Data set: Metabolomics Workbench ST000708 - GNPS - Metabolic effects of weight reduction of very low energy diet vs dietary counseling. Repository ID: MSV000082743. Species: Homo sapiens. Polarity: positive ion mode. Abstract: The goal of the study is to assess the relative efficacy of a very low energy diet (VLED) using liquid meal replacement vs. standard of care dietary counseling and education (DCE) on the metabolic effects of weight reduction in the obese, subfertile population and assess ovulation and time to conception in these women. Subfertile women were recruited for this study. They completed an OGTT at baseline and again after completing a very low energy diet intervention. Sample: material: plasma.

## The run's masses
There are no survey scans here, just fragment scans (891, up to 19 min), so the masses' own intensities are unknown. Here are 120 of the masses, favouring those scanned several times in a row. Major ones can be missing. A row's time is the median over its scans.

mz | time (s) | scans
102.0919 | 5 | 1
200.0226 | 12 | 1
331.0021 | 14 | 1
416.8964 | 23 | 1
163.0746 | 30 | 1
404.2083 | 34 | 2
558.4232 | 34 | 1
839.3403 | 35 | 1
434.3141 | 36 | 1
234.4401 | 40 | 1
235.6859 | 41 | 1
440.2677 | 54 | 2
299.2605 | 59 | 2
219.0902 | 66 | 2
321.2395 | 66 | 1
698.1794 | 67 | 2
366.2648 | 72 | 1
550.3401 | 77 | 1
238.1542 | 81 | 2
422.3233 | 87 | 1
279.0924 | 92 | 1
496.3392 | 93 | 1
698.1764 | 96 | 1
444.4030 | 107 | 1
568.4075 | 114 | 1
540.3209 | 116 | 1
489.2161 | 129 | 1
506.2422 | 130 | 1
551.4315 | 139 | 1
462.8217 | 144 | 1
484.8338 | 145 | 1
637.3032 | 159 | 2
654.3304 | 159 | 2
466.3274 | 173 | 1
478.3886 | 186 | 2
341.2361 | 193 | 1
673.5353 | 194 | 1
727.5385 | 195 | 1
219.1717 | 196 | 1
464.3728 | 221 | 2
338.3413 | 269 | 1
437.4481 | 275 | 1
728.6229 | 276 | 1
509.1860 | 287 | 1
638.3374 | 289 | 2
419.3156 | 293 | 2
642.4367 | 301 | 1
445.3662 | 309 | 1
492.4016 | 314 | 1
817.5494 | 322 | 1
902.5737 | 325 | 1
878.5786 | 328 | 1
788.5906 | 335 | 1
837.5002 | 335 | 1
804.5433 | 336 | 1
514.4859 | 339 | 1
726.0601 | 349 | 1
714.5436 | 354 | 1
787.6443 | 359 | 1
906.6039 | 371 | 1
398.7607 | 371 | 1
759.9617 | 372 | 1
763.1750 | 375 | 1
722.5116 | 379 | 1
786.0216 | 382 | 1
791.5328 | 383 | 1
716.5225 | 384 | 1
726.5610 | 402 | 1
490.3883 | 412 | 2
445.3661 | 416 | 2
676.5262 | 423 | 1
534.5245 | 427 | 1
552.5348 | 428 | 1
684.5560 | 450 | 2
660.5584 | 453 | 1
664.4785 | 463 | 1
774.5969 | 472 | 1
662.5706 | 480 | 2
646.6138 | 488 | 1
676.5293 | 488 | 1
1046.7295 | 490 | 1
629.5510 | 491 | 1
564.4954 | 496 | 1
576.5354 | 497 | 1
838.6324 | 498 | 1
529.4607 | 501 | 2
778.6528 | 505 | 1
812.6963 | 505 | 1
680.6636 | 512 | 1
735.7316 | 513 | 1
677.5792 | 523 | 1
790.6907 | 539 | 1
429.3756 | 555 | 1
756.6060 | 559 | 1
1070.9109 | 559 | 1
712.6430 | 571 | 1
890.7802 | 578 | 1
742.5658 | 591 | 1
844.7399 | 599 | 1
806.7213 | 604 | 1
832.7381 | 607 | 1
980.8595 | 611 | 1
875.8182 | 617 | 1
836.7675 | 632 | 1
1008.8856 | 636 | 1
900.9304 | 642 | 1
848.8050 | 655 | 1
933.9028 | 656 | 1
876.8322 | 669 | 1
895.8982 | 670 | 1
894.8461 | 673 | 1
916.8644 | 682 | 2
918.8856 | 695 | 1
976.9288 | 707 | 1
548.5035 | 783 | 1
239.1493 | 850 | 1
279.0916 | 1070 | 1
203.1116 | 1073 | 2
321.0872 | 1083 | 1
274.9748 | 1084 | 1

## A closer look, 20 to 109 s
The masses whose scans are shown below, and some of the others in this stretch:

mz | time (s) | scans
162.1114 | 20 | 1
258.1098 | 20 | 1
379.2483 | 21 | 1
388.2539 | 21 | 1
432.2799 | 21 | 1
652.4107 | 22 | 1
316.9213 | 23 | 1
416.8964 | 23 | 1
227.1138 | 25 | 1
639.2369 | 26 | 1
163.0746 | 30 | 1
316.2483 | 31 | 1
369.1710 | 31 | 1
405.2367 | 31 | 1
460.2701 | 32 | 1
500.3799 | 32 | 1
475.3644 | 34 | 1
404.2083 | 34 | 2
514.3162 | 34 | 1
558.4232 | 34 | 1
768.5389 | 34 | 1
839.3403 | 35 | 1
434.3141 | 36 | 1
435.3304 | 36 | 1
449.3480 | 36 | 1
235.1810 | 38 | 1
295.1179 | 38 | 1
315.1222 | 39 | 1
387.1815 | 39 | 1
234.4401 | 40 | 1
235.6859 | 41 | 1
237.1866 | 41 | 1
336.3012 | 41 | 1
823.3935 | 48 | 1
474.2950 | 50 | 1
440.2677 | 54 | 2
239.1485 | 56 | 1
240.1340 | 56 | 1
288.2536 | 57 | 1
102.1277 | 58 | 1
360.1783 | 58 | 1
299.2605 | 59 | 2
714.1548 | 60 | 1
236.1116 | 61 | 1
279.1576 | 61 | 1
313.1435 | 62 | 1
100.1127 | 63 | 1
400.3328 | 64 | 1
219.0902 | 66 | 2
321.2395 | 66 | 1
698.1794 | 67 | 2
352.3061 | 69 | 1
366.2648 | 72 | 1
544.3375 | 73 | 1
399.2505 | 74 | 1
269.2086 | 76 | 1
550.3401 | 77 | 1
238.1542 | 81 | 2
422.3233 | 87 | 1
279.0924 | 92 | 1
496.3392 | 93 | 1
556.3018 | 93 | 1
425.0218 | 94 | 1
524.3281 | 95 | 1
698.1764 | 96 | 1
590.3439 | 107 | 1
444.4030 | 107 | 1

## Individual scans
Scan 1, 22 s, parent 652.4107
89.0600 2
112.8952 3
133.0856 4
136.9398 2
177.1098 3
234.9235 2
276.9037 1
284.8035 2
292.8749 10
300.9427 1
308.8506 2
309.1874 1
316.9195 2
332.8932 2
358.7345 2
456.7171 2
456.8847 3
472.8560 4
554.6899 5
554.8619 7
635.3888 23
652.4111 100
Best ion formula, uncertain: C28H62NO15+. The call may need more than this one scan.

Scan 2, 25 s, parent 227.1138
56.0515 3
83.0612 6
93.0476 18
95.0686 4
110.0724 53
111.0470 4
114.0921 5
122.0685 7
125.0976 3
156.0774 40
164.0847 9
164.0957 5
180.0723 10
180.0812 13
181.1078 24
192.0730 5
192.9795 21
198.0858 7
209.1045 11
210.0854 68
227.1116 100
Losses from the precursor: CH2O2 to 181.1078. By mass alone: 114.0921 C6H12NO+, 83.0612 C4H7N2+.

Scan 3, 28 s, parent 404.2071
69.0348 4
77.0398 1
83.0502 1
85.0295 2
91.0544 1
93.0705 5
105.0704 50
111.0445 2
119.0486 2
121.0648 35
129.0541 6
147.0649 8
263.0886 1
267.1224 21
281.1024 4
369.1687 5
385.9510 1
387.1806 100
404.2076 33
Likely formula C22H26O6 ([M+NH4]+, ion C22H30NO6+). (p = 0.99).
Chance of each structure for C22H26O6 [M+NH4]+: Cc1ccc(C2OC3COC(c4ccc(C)cc4)OC3C(C(O)CO)O2)cc1: 47%; Cc1cccc(C2OC3COC(c4cccc(C)c4)OC3C(C(O)CO)O2)c1: 6%; Cc1ccccc1C1OC2COC(c3ccccc3C)OC2C(C(O)CO)O1: 5%; Cc1ccc(C2OCC(C3OC(c4ccc(C)cc4)OC3C(O)CO)O2)cc1: 4%; other: 38%
Peak assignments: m/z 404.2076 C22H30NO6+ (precursor); m/z 387.1806 C22H27O6+ (loss of NH3); m/z 369.1687 C22H25O5+ (loss of H2O + NH3); m/z 281.1024 C14H17O6+ (loss of C8H13N); m/z 267.1224 C14H19O5+ (loss of C8H11NO); m/z 147.0649 C6H11O4+; m/z 129.0541 C6H9O3+; m/z 121.0648 C8H9O+; m/z 105.0704 C8H9+; m/z 93.0705 C7H9+

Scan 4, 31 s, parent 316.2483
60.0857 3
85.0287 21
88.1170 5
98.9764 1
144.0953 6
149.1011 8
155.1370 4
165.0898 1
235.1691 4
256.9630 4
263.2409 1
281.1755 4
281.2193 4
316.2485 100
Ion formula C17H34NO4+; adduct and structure open.

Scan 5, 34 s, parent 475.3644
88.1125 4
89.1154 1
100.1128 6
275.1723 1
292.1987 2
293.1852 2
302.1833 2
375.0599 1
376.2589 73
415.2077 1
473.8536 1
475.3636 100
Ranked ion formulas (unconfirmed): C27H47N4O3+ 0.14. By mass alone: 100.1128 C6H14N+, 88.1125 C5H14N+.

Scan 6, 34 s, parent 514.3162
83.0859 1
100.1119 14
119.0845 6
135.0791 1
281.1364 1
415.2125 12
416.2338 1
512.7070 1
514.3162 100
Ranked ion formulas (unconfirmed): C30H44NO6+ 0.74. If C30H44NO6+: peaks explained: 415.2125 C24H31O6+, 281.1364 C15H21O5+, 119.0845 C9H11+, 100.1119 C6H14N+, 83.0859 C6H11+.

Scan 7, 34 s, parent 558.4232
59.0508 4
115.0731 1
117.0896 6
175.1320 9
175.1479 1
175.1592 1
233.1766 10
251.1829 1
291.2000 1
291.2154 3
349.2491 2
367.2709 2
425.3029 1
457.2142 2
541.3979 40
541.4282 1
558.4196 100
Ranked ion formulas (unconfirmed): C33H56N3O4+ 0.30. Losses from the precursor: NH3 to 541.3979.

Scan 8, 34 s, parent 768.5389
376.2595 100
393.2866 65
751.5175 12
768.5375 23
Best ion formula, uncertain: C42H70N7O6+. This ion alone may not settle the call. (p = 0.72).
Peak assignments: m/z 768.5375 C42H70N7O6+ (precursor); m/z 393.2866 C21H37N4O3+; m/z 376.2595 C21H34N3O3+

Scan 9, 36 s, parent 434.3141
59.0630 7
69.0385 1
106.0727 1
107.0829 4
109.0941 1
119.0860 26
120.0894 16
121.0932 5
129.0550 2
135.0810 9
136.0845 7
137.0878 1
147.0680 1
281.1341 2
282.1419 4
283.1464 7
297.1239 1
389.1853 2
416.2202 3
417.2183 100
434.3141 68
By mass alone: 135.0810 C9H11O+, 119.0860 C9H11+.

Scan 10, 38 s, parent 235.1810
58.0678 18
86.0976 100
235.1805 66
Best ion formula, uncertain: C14H23N2O+. This scan alone may not settle the call.

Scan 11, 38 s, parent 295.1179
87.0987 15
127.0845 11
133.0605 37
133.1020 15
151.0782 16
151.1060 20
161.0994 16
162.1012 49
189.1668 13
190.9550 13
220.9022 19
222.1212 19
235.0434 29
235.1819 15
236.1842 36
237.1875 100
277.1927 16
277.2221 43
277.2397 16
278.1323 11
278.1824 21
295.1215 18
Best ion formula, uncertain: C15H19O6+. The call may need more than this one scan. Some main peaks are unassigned, so the spectrum may be mixed.

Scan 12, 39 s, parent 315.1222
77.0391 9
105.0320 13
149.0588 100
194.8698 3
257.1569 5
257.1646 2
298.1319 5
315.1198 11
[M+H]+ of C18H18O5, probably Diethylene glycol dibenzoate, O=C(OCCOCCOC(=O)c1ccccc1)c1ccccc1. (p = 0.88). Class: Benzene and substituted derivatives.
Chance of each structure for C18H18O5 [M+H]+: Diethylene glycol dibenzoate, O=C(OCCOCCOC(=O)c1ccccc1)c1ccccc1: 88%; other: 12%
Peak assignments: m/z 315.1198 C18H19O5+ (precursor); m/z 149.0588 C9H9O2+ (*CCOC(=O)c1ccccc1); m/z 77.0391 C6H5+ phenyl

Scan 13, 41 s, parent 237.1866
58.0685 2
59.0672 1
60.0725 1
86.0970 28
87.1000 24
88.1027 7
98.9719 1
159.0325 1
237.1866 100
Best ion formula, uncertain: C14H23N2O+. The selected precursor is its M+2 isotope peak.

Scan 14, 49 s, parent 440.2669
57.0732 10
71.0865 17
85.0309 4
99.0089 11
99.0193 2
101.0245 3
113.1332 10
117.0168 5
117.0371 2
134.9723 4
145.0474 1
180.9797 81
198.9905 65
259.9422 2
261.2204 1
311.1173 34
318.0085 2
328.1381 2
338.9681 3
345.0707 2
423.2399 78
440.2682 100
[M+NH4]+ of C20H38O7S, probably Docusate, CCCCC(CC)COC(=O)CC(C(=O)OCC(CC)CCCC)S(=O)(=O)O. (p = 0.77). Class: Fatty Acyls.
Chance of each structure for C20H38O7S [M+NH4]+: Docusate, CCCCC(CC)COC(=O)CC(C(=O)OCC(CC)CCCC)S(=O)(=O)O: 77%; 1,4-dioctoxy-1,4-dioxobutane-2-sulfonic acid, CCCCCCCCOC(=O)CC(C(=O)OCCCCCCCC)S(=O)(=O)O: 4%; other: 19%
Peak assignments: m/z 440.2682 C20H42NO7S+ (precursor); m/z 423.2399 C20H39O7S+ (loss of NH3); m/z 311.1173 C12H23O7S+ (loss of C8H19N); m/z 198.9905 C4H7O7S+; m/z 180.9797 C4H5O6S+; m/z 113.1332 C8H17+ (*CC(CC)CCCC)

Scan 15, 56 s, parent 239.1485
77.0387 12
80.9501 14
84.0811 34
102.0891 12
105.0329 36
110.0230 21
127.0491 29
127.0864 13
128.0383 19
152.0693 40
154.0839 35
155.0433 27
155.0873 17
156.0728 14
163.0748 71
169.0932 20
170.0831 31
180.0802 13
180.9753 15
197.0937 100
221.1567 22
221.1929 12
By mass alone: 127.0491 C5H7N2O2+, 110.0230 C5H4NO2+, 84.0811 C5H10N+, 77.0387 C6H5+. Often a marker: 84.0811 (lysine or pipecolate immonium); isomers are possible.

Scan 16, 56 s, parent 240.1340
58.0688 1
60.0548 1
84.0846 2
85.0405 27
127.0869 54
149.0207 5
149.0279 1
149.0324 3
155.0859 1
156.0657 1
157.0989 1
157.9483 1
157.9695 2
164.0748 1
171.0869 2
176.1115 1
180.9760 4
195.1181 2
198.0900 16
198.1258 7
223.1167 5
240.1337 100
Ranked ion formulas (unconfirmed): C11H18N3O3+ 0.12. By mass alone: 127.0869 C6H11N2O+, 85.0405 C3H5N2O+.

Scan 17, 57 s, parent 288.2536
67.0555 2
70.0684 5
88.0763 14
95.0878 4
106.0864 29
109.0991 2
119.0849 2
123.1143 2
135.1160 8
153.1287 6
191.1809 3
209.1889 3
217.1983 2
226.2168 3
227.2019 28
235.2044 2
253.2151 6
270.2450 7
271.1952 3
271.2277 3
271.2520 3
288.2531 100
Tentatively Lauryl diethanolamide, CCCCCCCCCCCC(=O)N(CCO)CCO or a related isomer (C16H33NO3, [M+H]+). This scan alone may not settle the call. (p = 0.54).
Peak assignments: m/z 288.2531 C16H34NO3+ (precursor); m/z 271.2277 C16H31O3+ (loss of NH3); m/z 253.2151 C16H29O2+ (loss of H2O + NH3); m/z 235.2044 C16H27O+ (loss of 2 H2O + NH3); m/z 226.2168 C14H28NO+ (loss of C2H6O2); m/z 209.1889 C14H25O+; m/z 135.1160 C10H15+; m/z 119.0849 C9H11+; m/z 106.0864 C4H12NO2+ (loss of C12H22O); m/z 88.0763 C4H10NO+

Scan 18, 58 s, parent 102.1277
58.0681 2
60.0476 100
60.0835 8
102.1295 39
Best ion formula, uncertain: C6H16N+.

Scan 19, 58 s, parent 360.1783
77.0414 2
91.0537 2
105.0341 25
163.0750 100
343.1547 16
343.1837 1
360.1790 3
Tentatively Di(propylene glycol) dibenzoate, CC(COCC(C)OC(=O)c1ccccc1)OC(=O)c1ccccc1 or a related isomer (C20H22O5, [M+NH4]+). (p = 0.64).
Chance of each structure for C20H22O5 [M+NH4]+: Di(propylene glycol) dibenzoate, CC(COCC(C)OC(=O)c1ccccc1)OC(=O)c1ccccc1: 29%; 2-(2-benzoyloxypropoxy)propyl benzoate, CC(COC(=O)c1ccccc1)OCC(C)OC(=O)c1ccccc1: 10%; 2-(1-benzoyloxypropan-2-yloxy)propyl benzoate, CC(COC(=O)c1ccccc1)OC(C)COC(=O)c1ccccc1: 8%; 3-(3-benzoyloxypropoxy)propyl benzoate, O=C(OCCCOCCCOC(=O)c1ccccc1)c1ccccc1: 7%; other: 46%
Peak assignments: m/z 360.1790 C20H26NO5+ (precursor); m/z 343.1547 C20H23O5+ (loss of NH3); m/z 163.0750 C10H11O2+ (loss of C10H15NO3); m/z 105.0341 C7H5O+

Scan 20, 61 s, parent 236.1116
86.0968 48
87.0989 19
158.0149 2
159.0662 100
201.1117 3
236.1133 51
Ion formula C9H18NO6+; adduct and structure open. This scan alone may not settle the call.

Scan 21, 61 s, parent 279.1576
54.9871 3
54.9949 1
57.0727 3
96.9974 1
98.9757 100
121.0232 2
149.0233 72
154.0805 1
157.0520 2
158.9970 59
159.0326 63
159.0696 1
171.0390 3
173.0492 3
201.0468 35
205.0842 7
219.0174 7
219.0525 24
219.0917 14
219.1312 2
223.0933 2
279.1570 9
Probably not a sample metabolite as such: calcium adduct ion, CaC10H27N2O4+. (p = 0.73)

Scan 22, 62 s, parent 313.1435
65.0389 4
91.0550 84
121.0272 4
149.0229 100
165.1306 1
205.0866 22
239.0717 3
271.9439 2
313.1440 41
Benzyl butyl phthalate, CCCCOC(=O)c1ccccc1C(=O)OCc1ccccc1 or a close isomer (C19H20O4, [M+H]+). (p = 0.96). Class: Benzene and substituted derivatives.
Chance of each structure for C19H20O4 [M+H]+: Benzyl butyl phthalate, CCCCOC(=O)c1ccccc1C(=O)OCc1ccccc1: 42%; other: 58%
Peak assignments: m/z 313.1440 C19H21O4+ (precursor); m/z 205.0866 C12H13O3+ (loss of C7H8O); m/z 149.0229 C8H5O3+ (loss of C11H16O); m/z 91.0550 C7H7+

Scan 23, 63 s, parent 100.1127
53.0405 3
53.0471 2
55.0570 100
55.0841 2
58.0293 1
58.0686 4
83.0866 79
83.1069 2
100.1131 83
Ion formula C6H14N+; adduct and structure open.

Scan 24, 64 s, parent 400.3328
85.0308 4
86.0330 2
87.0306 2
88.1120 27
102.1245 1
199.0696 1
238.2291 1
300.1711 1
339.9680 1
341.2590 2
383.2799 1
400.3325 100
Ranked ion formulas (unconfirmed): C25H42N3O+ 0.11. By mass alone: 88.1120 C5H14N+.

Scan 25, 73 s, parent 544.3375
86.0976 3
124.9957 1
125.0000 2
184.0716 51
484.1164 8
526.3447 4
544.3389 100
Best ion formula, uncertain: C28H51NO7P+. This scan alone may not settle the call.

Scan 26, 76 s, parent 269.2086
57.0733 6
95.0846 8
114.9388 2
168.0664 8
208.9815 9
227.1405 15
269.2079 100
Ion formula C14H30NaO3+; adduct and structure open. This ion alone may not settle the call.

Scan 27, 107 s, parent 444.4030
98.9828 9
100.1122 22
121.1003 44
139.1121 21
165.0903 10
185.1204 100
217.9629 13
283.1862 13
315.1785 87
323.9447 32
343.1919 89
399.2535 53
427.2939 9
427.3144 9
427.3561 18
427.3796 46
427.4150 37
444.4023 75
By mass alone: 139.1121 C9H15O+, 121.1003 C9H13+, 100.1122 C6H14N+.

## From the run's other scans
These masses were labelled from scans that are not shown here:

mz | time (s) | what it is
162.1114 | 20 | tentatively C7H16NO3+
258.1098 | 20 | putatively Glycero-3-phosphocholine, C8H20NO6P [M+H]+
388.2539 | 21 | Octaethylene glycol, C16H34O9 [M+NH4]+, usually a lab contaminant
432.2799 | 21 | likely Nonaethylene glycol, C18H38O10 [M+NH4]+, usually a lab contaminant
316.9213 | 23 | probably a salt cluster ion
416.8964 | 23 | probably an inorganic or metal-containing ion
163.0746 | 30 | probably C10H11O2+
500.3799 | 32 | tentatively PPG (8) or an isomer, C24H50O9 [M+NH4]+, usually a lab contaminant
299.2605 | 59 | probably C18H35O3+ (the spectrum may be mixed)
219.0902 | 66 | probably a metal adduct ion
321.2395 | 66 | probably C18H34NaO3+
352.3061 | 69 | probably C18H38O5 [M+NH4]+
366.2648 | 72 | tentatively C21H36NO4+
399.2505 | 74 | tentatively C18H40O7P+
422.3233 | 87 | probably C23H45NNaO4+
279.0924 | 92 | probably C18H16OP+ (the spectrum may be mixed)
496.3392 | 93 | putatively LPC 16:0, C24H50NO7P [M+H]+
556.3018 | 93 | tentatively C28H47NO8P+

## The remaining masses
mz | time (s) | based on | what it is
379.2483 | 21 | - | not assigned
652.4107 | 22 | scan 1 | tentatively C28H62NO15+
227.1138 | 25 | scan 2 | not assigned
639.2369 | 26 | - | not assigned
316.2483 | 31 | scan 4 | probably C17H34NO4+
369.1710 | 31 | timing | probably [M+H-H2O]+ of the molecule that gives 404.2083 (C22H26O6)
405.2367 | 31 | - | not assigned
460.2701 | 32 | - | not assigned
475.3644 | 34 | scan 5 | not assigned
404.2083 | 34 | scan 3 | probably C22H26O6 [M+NH4]+
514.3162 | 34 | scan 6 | not assigned
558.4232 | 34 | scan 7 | not assigned
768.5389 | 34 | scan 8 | tentatively C42H70N7O6+
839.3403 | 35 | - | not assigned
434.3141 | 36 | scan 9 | not assigned
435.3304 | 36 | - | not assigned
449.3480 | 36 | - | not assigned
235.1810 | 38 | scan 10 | tentatively C14H23N2O+
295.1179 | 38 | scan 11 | tentatively C15H19O6+ (the spectrum may be mixed)
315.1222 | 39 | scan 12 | likely Diethylene glycol dibenzoate, C18H18O5 [M+H]+, usually a lab contaminant
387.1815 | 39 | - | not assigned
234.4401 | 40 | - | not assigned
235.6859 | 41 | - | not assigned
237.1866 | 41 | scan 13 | perhaps an isotope peak of C14H23N2O+
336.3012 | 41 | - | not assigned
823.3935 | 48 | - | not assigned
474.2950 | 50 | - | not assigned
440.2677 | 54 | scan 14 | likely Docusate, C20H38O7S [M+NH4]+, usually a lab contaminant
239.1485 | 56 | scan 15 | not assigned
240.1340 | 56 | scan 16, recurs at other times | not assigned (perhaps background, or a peak's tail)
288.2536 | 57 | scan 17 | tentatively Lauryl diethanolamide or an isomer, C16H33NO3 [M+H]+, usually a lab contaminant
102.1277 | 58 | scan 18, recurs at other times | tentatively C6H16N+ (perhaps background, or a peak's tail)
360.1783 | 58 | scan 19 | tentatively Di(propylene glycol) dibenzoate or an isomer, C20H22O5 [M+NH4]+, usually a lab contaminant
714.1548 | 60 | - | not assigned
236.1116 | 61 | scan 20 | probably C9H18NO6+
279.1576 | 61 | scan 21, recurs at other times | probably a calcium adduct ion (perhaps background, or a peak's tail)
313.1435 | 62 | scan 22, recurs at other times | Benzyl butyl phthalate or an isomer, C19H20O4 [M+H]+, usually a lab contaminant (perhaps background, or a peak's tail)
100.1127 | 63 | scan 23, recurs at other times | probably C6H14N+ (perhaps background, or a peak's tail)
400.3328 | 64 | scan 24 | not assigned
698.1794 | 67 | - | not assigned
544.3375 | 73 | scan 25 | tentatively C28H51NO7P+
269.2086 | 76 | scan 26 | probably C14H30NaO3+
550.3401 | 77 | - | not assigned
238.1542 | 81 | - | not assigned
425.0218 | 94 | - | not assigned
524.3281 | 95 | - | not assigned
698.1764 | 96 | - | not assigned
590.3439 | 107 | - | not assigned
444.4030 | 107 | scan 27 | not assigned

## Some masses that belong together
- At 34 s, 2 masses probably come from one molecule, C22H26O6: 404.2083 [M+NH4]+ and 369.1710 [M+H-H2O]+.